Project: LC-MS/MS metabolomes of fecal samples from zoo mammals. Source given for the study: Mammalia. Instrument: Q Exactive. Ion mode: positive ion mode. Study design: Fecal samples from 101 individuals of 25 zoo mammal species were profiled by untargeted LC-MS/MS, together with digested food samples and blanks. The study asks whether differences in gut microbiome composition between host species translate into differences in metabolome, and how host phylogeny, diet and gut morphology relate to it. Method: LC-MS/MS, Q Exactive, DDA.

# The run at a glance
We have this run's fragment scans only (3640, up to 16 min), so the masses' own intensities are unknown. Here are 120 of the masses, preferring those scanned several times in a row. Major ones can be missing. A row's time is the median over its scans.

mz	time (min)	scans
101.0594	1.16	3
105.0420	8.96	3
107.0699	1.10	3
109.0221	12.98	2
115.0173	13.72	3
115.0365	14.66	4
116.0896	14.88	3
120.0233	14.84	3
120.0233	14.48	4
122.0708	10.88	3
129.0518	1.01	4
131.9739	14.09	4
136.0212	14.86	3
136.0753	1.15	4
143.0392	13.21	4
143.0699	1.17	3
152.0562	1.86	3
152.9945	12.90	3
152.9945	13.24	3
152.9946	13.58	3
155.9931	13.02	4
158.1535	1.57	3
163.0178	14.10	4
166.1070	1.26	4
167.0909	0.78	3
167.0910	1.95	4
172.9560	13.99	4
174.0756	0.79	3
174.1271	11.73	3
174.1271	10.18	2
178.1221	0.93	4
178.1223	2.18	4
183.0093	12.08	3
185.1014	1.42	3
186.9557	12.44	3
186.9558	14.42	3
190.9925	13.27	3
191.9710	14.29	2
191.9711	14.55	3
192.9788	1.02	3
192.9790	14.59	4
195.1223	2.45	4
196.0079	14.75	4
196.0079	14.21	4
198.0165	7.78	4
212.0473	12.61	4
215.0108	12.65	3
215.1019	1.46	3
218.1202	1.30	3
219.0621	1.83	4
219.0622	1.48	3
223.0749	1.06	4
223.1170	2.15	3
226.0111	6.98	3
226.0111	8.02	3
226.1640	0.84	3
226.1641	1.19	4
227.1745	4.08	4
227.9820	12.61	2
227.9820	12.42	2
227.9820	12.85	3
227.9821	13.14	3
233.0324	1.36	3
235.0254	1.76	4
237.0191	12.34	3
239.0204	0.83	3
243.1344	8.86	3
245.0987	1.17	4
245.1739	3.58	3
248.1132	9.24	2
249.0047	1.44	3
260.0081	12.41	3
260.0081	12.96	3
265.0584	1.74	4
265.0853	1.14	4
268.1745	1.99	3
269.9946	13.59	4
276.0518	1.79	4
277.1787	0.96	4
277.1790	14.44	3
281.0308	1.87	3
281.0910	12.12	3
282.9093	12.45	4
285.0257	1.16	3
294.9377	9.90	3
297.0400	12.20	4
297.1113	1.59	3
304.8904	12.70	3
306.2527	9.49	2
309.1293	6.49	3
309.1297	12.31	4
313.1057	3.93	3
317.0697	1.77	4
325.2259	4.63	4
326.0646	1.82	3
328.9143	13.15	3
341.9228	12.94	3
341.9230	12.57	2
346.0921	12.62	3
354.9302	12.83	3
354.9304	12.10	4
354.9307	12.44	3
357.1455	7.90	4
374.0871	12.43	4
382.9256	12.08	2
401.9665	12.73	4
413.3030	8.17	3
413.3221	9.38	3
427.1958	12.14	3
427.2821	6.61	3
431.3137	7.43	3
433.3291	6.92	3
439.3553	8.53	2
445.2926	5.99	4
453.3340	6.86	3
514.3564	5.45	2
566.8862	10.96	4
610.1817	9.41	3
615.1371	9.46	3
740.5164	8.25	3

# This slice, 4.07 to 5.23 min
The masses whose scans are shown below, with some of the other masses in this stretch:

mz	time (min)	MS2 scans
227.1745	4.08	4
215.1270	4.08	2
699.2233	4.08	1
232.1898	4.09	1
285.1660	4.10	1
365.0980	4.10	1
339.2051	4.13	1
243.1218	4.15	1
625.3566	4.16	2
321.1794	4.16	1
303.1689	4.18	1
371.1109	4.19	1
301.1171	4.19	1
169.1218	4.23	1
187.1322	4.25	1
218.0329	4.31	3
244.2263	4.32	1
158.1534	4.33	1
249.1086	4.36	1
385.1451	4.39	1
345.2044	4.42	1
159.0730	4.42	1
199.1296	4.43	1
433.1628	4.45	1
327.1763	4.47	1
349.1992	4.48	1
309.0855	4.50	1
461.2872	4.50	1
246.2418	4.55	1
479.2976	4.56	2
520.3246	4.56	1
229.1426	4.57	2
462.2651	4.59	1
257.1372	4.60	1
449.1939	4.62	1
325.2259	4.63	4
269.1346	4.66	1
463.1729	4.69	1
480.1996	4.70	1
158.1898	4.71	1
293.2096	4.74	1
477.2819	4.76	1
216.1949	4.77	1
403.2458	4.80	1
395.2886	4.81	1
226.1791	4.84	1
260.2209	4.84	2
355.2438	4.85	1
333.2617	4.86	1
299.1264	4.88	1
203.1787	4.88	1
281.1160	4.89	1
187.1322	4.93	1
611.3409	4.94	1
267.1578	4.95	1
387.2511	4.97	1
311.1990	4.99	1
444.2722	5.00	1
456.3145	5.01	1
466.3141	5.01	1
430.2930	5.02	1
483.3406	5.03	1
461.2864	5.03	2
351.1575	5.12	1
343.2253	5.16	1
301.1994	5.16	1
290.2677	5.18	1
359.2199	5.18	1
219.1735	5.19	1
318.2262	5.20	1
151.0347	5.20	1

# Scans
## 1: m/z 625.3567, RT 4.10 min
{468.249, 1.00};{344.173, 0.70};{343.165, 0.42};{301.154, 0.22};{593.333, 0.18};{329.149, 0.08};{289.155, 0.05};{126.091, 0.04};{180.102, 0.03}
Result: C34H49N4O7+; most likely C34H48N4O7 as [M+H]+. No structure assigned.
Peak assignments:
  289.155 C16H21N2O3+
  301.154 C17H21N2O3+
  329.149 C18H21N2O4+
  343.165 C19H23N2O4+
  344.173 C19H24N2O4+•
  468.249 C26H34N3O5+
  593.333 C33H45N4O6+ (CH4O lost)

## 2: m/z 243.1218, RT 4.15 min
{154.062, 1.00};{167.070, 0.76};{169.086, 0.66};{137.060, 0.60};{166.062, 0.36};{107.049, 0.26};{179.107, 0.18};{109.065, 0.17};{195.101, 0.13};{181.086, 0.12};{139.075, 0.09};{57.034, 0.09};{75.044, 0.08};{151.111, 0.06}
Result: Level 3: related to the [M+H]+ ion of Guaifenesin, COc1ccccc1OCC(O)CO, with +C2H4O (+44.0262 Da). So [M+H]+ of C12H18O5. The link is tentative.
Peak assignments:
  57.034 C3H5O+
  75.044 C3H7O2+
  107.049 C7H7O+
  109.065 C7H9O+
  137.060 C8H9O2+
  139.075 C8H11O2+
  154.062 C8H10O3+•
  166.062 C9H10O3+•
  167.070 C9H11O3+ (C3H8O2 lost)
  169.086 C9H13O3+ (C3H6O2 lost)
  179.107 C11H15O2+ (CH2O2 + H2O lost)
  181.086 C10H13O3+ (C2H6O2 lost)
  195.101 C11H15O3+ (CH4O2 lost)

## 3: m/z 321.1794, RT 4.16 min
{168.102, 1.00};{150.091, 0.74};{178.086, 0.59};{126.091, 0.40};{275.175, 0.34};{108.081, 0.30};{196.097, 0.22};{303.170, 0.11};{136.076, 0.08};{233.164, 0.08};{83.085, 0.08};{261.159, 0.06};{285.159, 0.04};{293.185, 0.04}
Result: C17H25N2O4+; most likely C17H24N2O4 as [M+H]+. No structure assigned.
Peak assignments:
  83.085 C6H11+
  108.081 C7H10N+
  126.091 C7H12NO+
  136.076 C8H10NO+
  150.091 C9H12NO+
  168.102 C9H14NO2+
  178.086 C10H12NO2+
  196.097 C10H14NO3+
  233.164 C14H21N2O+ (C3H4O3 lost)
  261.159 C15H21N2O2+ (C2H4O2 lost)
  275.175 C16H23N2O2+ (CH2O2 lost)
  285.159 C17H21N2O2+ (2 H2O lost)
  293.185 C16H25N2O3+ (CO lost)
  303.170 C17H23N2O3+ (H2O lost)

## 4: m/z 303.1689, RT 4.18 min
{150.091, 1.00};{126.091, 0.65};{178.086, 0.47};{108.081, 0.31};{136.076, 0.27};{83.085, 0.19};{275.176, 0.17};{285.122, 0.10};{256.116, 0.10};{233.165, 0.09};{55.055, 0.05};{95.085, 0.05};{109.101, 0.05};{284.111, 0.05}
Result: Appears at about the same time as scan 3, and the two masses fit one molecule, C17H24N2O4, as [M+H]+ there and [M+H-H2O]+ here. So this ion is probably C17H23N2O3+.
Peak assignments:
  55.055 C4H7+
  83.085 C6H11+
  95.085 C7H11+
  108.081 C7H10N+
  109.101 C8H13+
  126.091 C7H12NO+
  136.076 C8H10NO+
  150.091 C9H12NO+
  178.086 C10H12NO2+
  233.165 C14H21N2O+ (C3H2O2 lost)
  275.176 C16H23N2O2+ (CO lost)

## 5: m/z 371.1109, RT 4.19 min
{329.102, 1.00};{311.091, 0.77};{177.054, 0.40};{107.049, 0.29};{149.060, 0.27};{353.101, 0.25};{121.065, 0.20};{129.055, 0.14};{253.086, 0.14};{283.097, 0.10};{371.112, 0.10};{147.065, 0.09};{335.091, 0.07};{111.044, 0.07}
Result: Ion formula C20H19O7+; adduct and structure open.
Peak assignments:
  107.049 C7H7O+
  111.044 C6H7O2+
  121.065 C8H9O+
  129.055 C6H9O3+
  147.065 C6H11O4+
  149.060 C9H9O2+
  177.054 C10H9O3+
  253.086 C16H13O3+
  283.097 C17H15O4+ (C3H4O3 lost)
  311.091 C18H15O5+ (C2H4O2 lost)
  329.102 C18H17O6+ (C2H2O lost)
  335.091 C20H15O5+ (2 H2O lost)
  353.101 C20H17O6+ (H2O lost)
  371.112 C20H19O7+ (precursor)

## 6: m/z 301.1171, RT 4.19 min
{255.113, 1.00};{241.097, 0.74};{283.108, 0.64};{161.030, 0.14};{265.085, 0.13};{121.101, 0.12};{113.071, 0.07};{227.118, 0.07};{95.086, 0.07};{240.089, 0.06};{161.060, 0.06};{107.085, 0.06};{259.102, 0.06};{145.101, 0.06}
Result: C16H17N2O4+; most likely C16H16N2O4 as [M+H]+. No structure assigned.
Peak assignments:
  95.086 C7H11+
  107.085 C8H11+
  113.071 C5H9N2O+
  121.101 C9H13+
  145.101 C11H13+
  161.060 C10H9O2+
  227.118 C14H15N2O+ (C2H2O3 lost)
  241.097 C14H13N2O2+ (C2H4O2 lost)
  255.113 C15H15N2O2+ (CH2O2 lost)
  283.108 C16H15N2O3+ (H2O lost)
Chance of each structure for C16H16N2O4 [M+H]+:
  C=CC1=C(C)C(=CC2=C(C)C(=CCC(=O)O)C(=O)N2)NC1=O (in silico) (0.05)
  C=CC1=C(C)C(=O)NC1=CC1=C(C)C(=CCC(=O)O)C(=O)N1 (in silico) (0.05)
  none of these (0.90)

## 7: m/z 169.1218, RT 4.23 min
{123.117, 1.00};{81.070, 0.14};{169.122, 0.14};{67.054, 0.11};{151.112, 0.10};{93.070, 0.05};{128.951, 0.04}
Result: Ion formula C10H17O2+; adduct and structure open.
Peak assignments:
  67.054 C5H7+
  81.070 C6H9+ (C4H8O2 lost)
  93.070 C7H9+ (C3H8O2 lost)
  123.117 C9H15+ (CH2O2 lost)
  151.112 C10H15O+ (H2O lost)
  169.122 C10H17O2+ (precursor)

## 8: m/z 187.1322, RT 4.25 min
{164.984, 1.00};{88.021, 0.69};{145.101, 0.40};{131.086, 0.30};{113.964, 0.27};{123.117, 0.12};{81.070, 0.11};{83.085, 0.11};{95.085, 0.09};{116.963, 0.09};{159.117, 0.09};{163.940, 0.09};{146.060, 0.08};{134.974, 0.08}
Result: Ion formula C10H19O3+; adduct and structure open. Another ion of the same compound would help confirm this.

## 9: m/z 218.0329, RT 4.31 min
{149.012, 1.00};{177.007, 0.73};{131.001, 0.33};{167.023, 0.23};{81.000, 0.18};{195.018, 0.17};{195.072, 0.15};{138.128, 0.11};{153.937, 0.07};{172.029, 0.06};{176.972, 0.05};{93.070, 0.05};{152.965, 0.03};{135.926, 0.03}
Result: Likely metal adduct ion.

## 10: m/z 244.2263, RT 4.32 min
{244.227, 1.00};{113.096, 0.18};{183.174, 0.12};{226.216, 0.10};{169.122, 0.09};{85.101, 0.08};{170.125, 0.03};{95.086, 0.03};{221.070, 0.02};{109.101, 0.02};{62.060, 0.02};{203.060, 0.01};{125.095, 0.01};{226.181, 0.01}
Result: C14H30NO2+; most likely C14H29NO2 as [M+H]+. No structure assigned.
Peak assignments:
  62.060 C2H8NO+
  85.101 C6H13+
  95.086 C7H11+
  109.101 C8H13+
  113.096 C7H13O+
  183.174 C12H23O+ (C2H7NO lost)
  226.216 C14H28NO+ (H2O lost)
  244.227 C14H30NO2+ (precursor)
Chance of each structure for C14H29NO2 [M+H]+:
  CCCCCCC(=O)CCCCCNCCO (in silico) (0.12)
  none of these (0.88)

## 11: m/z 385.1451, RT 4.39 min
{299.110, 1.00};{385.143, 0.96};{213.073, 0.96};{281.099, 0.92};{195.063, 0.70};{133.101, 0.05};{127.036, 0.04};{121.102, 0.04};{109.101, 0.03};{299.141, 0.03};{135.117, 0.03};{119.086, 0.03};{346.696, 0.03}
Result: Candidate ion formulas, none certain: C16H26NaO9+ 0.66. Top candidate: [M+Na]+ of C16H26O9. Assuming C16H26NaO9+: peaks explained: 299.110 C12H20NaO7+, 281.099 C12H18NaO6+, 213.073 C8H14NaO5+, 195.063 C8H12NaO4+, 133.101 C10H13+, 127.036 C4H8NaO3+.

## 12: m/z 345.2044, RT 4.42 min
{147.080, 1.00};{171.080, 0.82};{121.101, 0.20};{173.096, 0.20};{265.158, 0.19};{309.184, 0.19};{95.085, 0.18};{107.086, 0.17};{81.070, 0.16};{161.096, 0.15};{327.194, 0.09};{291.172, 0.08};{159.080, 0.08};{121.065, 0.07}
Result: Ion formula C21H29O4+; adduct and structure open. Class: Steroids and steroid derivatives.
Peak assignments:
  81.070 C6H9+
  95.085 C7H11+
  107.086 C8H11+
  121.065 C8H9O+
  121.101 C9H13+
  147.080 C10H11O+
  159.080 C11H11O+
  161.096 C11H13O+
  171.080 C12H11O+
  173.096 C12H13O+
  265.158 C19H21O+
  309.184 C21H25O2+ (2 H2O lost)
  327.194 C21H27O3+ (H2O lost)

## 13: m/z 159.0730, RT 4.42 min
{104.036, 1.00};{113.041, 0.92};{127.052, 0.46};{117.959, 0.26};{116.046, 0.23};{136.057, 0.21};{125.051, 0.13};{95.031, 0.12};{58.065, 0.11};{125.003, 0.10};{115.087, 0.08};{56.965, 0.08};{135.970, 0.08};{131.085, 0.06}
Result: Low-mass fragments fit 58.065 C3H8N+.

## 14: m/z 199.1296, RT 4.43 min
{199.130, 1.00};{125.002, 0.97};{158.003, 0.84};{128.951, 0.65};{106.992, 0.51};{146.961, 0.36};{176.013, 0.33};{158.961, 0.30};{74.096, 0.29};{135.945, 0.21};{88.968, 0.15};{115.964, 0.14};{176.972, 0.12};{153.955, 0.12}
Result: No annotation.

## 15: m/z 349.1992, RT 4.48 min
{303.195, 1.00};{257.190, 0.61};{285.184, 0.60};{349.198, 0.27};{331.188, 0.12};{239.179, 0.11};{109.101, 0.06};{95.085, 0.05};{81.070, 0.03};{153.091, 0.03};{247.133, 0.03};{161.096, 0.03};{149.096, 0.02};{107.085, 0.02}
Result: C20H29O5+; most likely C20H28O5 as [M+H]+. No structure assigned.
Peak assignments:
  95.085 C7H11+
  109.101 C8H13+
  239.179 C18H23+
  257.190 C18H25O+ (C2H4O4 lost)
  285.184 C19H25O2+ (CH2O2 + H2O lost)
  303.195 C19H27O3+ (CH2O2 lost)
  349.198 C20H29O5+ (precursor)
Chance of each structure for C20H28O5 [M+H]+:
  Gibberellin A53, C=C1CC23CC1(O)CCC2C1(C)CCCC(C)(C(=O)O)C1C3C(=O)O (0.14)
  C=C1C(=O)OC23CCC4C(C)(C(=O)O)CCCC4(C)C2CCC1(O)C3 (0.09)
  none of these (0.77)

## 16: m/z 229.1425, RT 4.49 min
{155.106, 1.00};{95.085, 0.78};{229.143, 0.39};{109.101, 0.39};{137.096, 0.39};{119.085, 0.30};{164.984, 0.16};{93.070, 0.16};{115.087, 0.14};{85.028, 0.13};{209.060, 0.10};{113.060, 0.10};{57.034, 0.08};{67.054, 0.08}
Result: C12H21O4+; most likely C12H20O4 as [M+H]+. No structure assigned.
Peak assignments:
  57.034 C3H5O+
  67.054 C5H7+
  85.028 C4H5O2+
  93.070 C7H9+
  95.085 C7H11+
  109.101 C8H13+
  113.060 C6H9O2+
  119.085 C9H11+
  137.096 C9H13O+ (C3H8O3 lost)
  155.106 C9H15O2+ (C3H6O2 lost)
  229.143 C12H21O4+ (precursor)

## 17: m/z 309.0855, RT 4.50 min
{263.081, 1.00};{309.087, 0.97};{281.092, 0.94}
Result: C17H13N2O4+; most likely C17H12N2O4 as [M+H]+. No structure assigned.
Peak assignments:
  263.081 C16H11N2O2+ (CH2O2 lost)
  281.092 C16H13N2O3+ (CO lost)
  309.087 C17H13N2O4+ (precursor)
Chance of each structure for C17H12N2O4 [M+H]+:
  Flazin, O=C(O)c1cc2c([nH]c3ccccc32)c(-c2ccc(CO)o2)n1 (0.41)
  none of these (0.59)

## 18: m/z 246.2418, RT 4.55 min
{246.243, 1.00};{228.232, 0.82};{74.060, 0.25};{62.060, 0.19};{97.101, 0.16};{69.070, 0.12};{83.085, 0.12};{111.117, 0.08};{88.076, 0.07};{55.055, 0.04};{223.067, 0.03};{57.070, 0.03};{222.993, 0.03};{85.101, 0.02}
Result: Level 3: related to the [M+H]+ ion of N-(10-hydroxy-10-methylundecyl)acetamide, CC(=O)NCCCCCCCCCC(C)(C)O, with +H2 (+2.0157 Da). Likely C14H31NO2, observed as [M+H]+. Treat the relationship as a lead only.
Peak assignments:
  55.055 C4H7+
  57.070 C4H9+
  62.060 C2H8NO+
  69.070 C5H9+
  74.060 C3H8NO+
  83.085 C6H11+
  85.101 C6H13+
  97.101 C7H13+
  111.117 C8H15+
  228.232 C14H30NO+ (H2O lost)
  246.243 C14H32NO2+ (precursor)

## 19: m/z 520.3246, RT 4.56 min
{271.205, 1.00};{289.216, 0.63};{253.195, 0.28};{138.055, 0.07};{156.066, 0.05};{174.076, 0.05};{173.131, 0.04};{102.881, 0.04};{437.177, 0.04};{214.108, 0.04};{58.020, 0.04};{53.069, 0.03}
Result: Ion formula probably C29H46NO7+.
Peak assignments:
  138.055 C7H8NO2+
  156.066 C7H10NO3+
  174.076 C7H12NO4+
  253.195 C19H25+
  271.205 C19H27O+
  289.216 C19H29O2+

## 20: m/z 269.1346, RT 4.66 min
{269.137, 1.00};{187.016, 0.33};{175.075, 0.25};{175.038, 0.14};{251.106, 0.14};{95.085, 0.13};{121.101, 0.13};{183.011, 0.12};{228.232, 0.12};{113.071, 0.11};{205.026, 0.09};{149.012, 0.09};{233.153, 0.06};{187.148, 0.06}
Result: Ion formula probably C12H22NaO5+. This spectrum alone may not be enough to confirm it.

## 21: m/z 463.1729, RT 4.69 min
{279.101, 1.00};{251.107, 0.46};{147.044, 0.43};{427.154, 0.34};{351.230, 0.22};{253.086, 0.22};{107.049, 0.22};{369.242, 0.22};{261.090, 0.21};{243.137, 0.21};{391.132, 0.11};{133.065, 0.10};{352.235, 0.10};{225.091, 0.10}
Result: Ion formula probably C27H27O7+. A better scan would help confirm this.
Peak assignments:
  107.049 C7H7O+
  133.065 C9H9O+
  147.044 C9H7O2+
  225.091 C15H13O2+
  243.137 C16H19O2+
  251.107 C17H15O2+
  253.086 C16H13O3+
  261.090 C18H13O2+
  279.101 C18H15O3+
  391.132 C27H19O3+
  427.154 C27H23O5+ (2 H2O lost)

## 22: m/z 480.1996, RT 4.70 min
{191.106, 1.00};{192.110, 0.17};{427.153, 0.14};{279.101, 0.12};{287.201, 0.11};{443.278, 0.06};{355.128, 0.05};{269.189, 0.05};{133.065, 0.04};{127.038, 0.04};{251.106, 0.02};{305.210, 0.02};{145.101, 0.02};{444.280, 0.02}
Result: C27H30NO7+; most likely C27H26O7 as [M+NH4]+. No structure assigned. A better scan would help confirm this.
Peak assignments:
  133.065 C9H9O+
  191.106 C12H15O2+
  279.101 C18H15O3+
  427.153 C27H23O5+ (2 H2O + NH3 lost)

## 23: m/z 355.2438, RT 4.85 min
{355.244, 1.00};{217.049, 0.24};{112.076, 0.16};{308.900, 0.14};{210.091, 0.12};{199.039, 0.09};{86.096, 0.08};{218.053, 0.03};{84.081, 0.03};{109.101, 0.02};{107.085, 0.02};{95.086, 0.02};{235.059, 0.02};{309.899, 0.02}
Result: Low-mass fragments fit 112.076 C6H10NO+, 109.101 C8H13+, 107.085 C8H11+, 95.086 C7H11+, 86.096 C5H12N+, 84.081 C5H10N+. Commonly read as 86.096 (leucine or isoleucine immonium), though other structures fit.

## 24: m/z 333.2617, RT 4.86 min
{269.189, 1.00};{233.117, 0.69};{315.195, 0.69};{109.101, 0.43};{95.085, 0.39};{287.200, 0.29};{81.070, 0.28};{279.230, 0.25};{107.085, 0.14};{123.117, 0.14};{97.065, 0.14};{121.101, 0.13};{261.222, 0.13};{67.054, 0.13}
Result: Ion formula probably C18H37O5+.

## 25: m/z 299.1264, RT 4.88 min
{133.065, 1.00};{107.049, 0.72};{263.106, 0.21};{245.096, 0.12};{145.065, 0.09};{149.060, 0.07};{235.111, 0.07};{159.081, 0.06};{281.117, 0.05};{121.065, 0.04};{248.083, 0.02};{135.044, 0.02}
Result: C18H18O4, seen as [M+H]+. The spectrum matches Enterolactone, C1(Cc2cccc(O)c2)COC(=O)C1Cc1cccc(O)c1 (MSI level 2). Belongs to Furanoid lignans.
Peak assignments:
  107.049 C7H7O+ from *Cc1cccc(O)c1
  121.065 C8H9O+
  133.065 C9H9O+
  135.044 C8H7O2+
  145.065 C10H9O+
  149.060 C9H9O2+
  159.081 C11H11O+
  235.111 C17H15O+ (CH2O2 + H2O lost)
  245.096 C18H13O+ (3 H2O lost)
  263.106 C18H15O2+ (2 H2O lost)
  281.117 C18H17O3+ (H2O lost)

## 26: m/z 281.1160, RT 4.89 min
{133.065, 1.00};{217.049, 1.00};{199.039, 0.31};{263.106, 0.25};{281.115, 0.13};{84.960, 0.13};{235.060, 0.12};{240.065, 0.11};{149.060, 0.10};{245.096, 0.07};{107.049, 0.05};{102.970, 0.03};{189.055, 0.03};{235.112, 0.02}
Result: Appears at about the same time as scan 25, and together they fit one molecule, C18H18O4, as [M+H]+ there and [M+H-H2O]+ here. [M+H-H2O]+ of C18H18O4; best candidate, uncertain: Enterolactone, O=C1OCC(Cc2cccc(O)c2)C1Cc1cccc(O)c1. Another ion of the same compound would help confirm this.
Peak assignments:
  107.049 C7H7O+
  133.065 C9H9O+
  149.060 C9H9O2+
  199.039 C12H7O3+ (C6H10 lost)
  245.096 C18H13O+ (2 H2O lost)
  263.106 C18H15O2+ (H2O lost)
  281.115 C18H17O3+ (precursor)

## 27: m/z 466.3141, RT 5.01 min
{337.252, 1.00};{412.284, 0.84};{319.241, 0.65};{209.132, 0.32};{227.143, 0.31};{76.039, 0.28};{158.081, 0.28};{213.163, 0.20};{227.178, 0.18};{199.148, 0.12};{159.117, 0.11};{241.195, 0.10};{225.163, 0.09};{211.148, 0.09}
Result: Putatively glycocholic acid (C26H43NO6, [M+H]+): CC(CCC(O)=NCC(=O)O)C1CCC2C3C(O)CC4CC(O)CCC4(C)C3CC(O)C12C No standard was run, so an isomer is possible. Class: Lipids and lipid-like molecules / Steroids and steroid derivatives.
Peak assignments:
  76.039 C2H6NO2+
  158.081 C7H12NO3+ from *C(C)CCC(O)=NCC(=O)O
  159.117 C12H15+
  199.148 C15H19+
  209.132 C16H17+
  211.148 C16H19+
  213.163 C16H21+
  225.163 C17H21+
  227.143 C16H19O+
  241.195 C18H25+
  319.241 C24H31+
  337.252 C24H33O+
  412.284 C26H38NO3+ (3 H2O lost)

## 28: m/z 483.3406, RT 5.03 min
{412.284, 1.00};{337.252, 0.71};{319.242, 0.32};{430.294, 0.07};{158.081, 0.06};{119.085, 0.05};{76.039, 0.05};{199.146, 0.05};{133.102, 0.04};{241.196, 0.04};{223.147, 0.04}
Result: Appears at about the same time as scan 27, and the two masses fit one molecule, C26H43NO6, as [M+H]+ there and [M+NH4]+ here. [M+NH4]+ of C26H43NO6; best candidate, uncertain: glycocholic acid, CC(CCC(=O)NCC(=O)O)C1CCC2C3C(O)CC4CC(O)CCC4(C)C3CC(O)C12C. Class: Steroids and steroid derivatives.
Peak assignments:
  76.039 C2H6NO2+
  119.085 C9H11+
  133.102 C10H13+
  158.081 C7H12NO3+
  319.242 C24H31+
  337.252 C24H33O+
  412.284 C26H38NO3+
  430.294 C26H40NO4+ (2 H2O + NH3 lost)
Chance of each structure for C26H43NO6 [M+NH4]+:
  glycocholic acid, CC(CCC(=O)NCC(=O)O)C1CCC2C3C(O)CC4CC(O)CCC4(C)C3CC(O)C12C (0.68)
  glycohyocholic acid, CC(CCC(=O)NCC(=O)O)C1CCC2C3C(O)C(O)C4CC(O)CCC4(C)C3CCC12C (0.05)
  none of these (0.27)

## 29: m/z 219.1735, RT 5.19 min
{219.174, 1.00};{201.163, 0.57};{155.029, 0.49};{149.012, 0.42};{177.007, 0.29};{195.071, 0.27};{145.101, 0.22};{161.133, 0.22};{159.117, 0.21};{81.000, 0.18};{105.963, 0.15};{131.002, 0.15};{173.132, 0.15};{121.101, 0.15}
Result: Ion formula C15H23O+; adduct and structure open.

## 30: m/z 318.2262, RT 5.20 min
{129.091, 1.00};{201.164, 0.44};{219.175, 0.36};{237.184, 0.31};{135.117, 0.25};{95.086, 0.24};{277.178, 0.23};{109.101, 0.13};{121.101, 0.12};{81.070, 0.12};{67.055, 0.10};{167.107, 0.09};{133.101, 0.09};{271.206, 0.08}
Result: Ion formula probably C16H32NO5+.
Peak assignments:
  67.055 C5H7+
  81.070 C6H9+
  95.086 C7H11+
  109.101 C8H13+
  121.101 C9H13+
  129.091 C7H13O2+
  133.101 C10H13+
  135.117 C10H15+
  167.107 C10H15O2+
  201.164 C15H21+
  219.175 C15H23O+
  237.184 C15H25O2+

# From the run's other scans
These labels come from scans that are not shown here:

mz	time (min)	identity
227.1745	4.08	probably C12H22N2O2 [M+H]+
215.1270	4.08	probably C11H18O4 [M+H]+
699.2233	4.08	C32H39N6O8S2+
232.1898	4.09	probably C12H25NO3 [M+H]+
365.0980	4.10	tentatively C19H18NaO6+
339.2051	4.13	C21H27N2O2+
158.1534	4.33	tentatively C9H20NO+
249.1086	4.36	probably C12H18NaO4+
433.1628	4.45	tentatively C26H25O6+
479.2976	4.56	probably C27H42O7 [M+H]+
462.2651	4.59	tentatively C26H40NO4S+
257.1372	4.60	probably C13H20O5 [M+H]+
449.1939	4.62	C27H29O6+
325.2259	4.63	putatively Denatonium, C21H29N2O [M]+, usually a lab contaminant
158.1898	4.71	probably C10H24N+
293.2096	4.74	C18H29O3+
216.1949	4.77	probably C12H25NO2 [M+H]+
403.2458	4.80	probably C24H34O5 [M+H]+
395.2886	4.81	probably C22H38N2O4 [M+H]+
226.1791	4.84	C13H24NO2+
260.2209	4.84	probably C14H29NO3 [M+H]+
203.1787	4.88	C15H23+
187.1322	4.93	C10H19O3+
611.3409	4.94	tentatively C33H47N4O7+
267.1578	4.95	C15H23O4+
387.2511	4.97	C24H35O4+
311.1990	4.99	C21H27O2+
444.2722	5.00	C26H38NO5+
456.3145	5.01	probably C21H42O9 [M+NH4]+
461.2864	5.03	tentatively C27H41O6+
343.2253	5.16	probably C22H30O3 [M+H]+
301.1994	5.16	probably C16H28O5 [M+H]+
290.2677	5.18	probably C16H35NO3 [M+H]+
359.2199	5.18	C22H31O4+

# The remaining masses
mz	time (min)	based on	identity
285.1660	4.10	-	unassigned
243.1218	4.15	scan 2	probably C12H18O5 [M+H]+
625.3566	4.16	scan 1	probably C34H48N4O7 [M+H]+
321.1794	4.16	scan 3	probably C17H24N2O4 [M+H]+
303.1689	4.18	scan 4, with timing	probably [M+H-H2O]+ of the molecule that gives 321.1794 (C17H24N2O4)
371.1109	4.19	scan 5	C20H19O7+
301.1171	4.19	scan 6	probably C16H16N2O4 [M+H]+
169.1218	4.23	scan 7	C10H17O2+
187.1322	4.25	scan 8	probably C10H19O3+
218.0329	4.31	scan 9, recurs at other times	probably a metal adduct ion (perhaps background, or a peak's tail)
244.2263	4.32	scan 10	probably C14H29NO2 [M+H]+
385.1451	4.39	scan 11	unassigned
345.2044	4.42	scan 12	C21H29O4+
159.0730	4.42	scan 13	unassigned
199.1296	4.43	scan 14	unassigned
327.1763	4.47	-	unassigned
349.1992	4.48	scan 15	probably C20H28O5 [M+H]+
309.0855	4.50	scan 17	probably C17H12N2O4 [M+H]+
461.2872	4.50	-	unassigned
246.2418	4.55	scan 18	probably C14H31NO2 [M+H]+
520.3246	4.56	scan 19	tentatively C29H46NO7+
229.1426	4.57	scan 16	probably C12H20O4 [M+H]+
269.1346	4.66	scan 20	tentatively C12H22NaO5+
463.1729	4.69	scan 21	tentatively C27H27O7+
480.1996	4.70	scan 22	probably C27H26O7 [M+NH4]+
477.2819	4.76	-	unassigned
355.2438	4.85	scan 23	unassigned
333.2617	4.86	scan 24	tentatively C18H37O5+
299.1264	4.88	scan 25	putatively Enterolactone, C18H18O4 [M+H]+
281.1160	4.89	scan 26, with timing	probably [M+H-H2O]+ of the molecule that gives 299.1264 (putatively Enterolactone)
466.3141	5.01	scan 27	putatively glycocholic acid, C26H43NO6 [M+H]+
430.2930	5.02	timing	probably [M+H-2H2O]+ of the molecule that gives 466.3141 (putatively glycocholic acid)
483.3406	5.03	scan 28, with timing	probably [M+NH4]+ of the molecule that gives 466.3141 (putatively glycocholic acid)
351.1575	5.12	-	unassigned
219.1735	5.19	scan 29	probably C15H23O+
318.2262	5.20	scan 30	tentatively C16H32NO5+
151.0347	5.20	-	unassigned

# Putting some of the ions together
- At 4.16 min, 2 masses probably come from one molecule, C17H24N2O4: 321.1794 [M+H]+ and 303.1689 [M+H-H2O]+.
- At 4.88 min, 2 masses probably come from one molecule, putatively Enterolactone (C18H18O4): 299.1264 [M+H]+ and 281.1160 [M+H-H2O]+.
- At 5.01 min, 3 masses probably come from one molecule, putatively glycocholic acid (C26H43NO6): 466.3141 [M+H]+, 483.3406 [M+NH4]+ and 430.2930 [M+H-2H2O]+.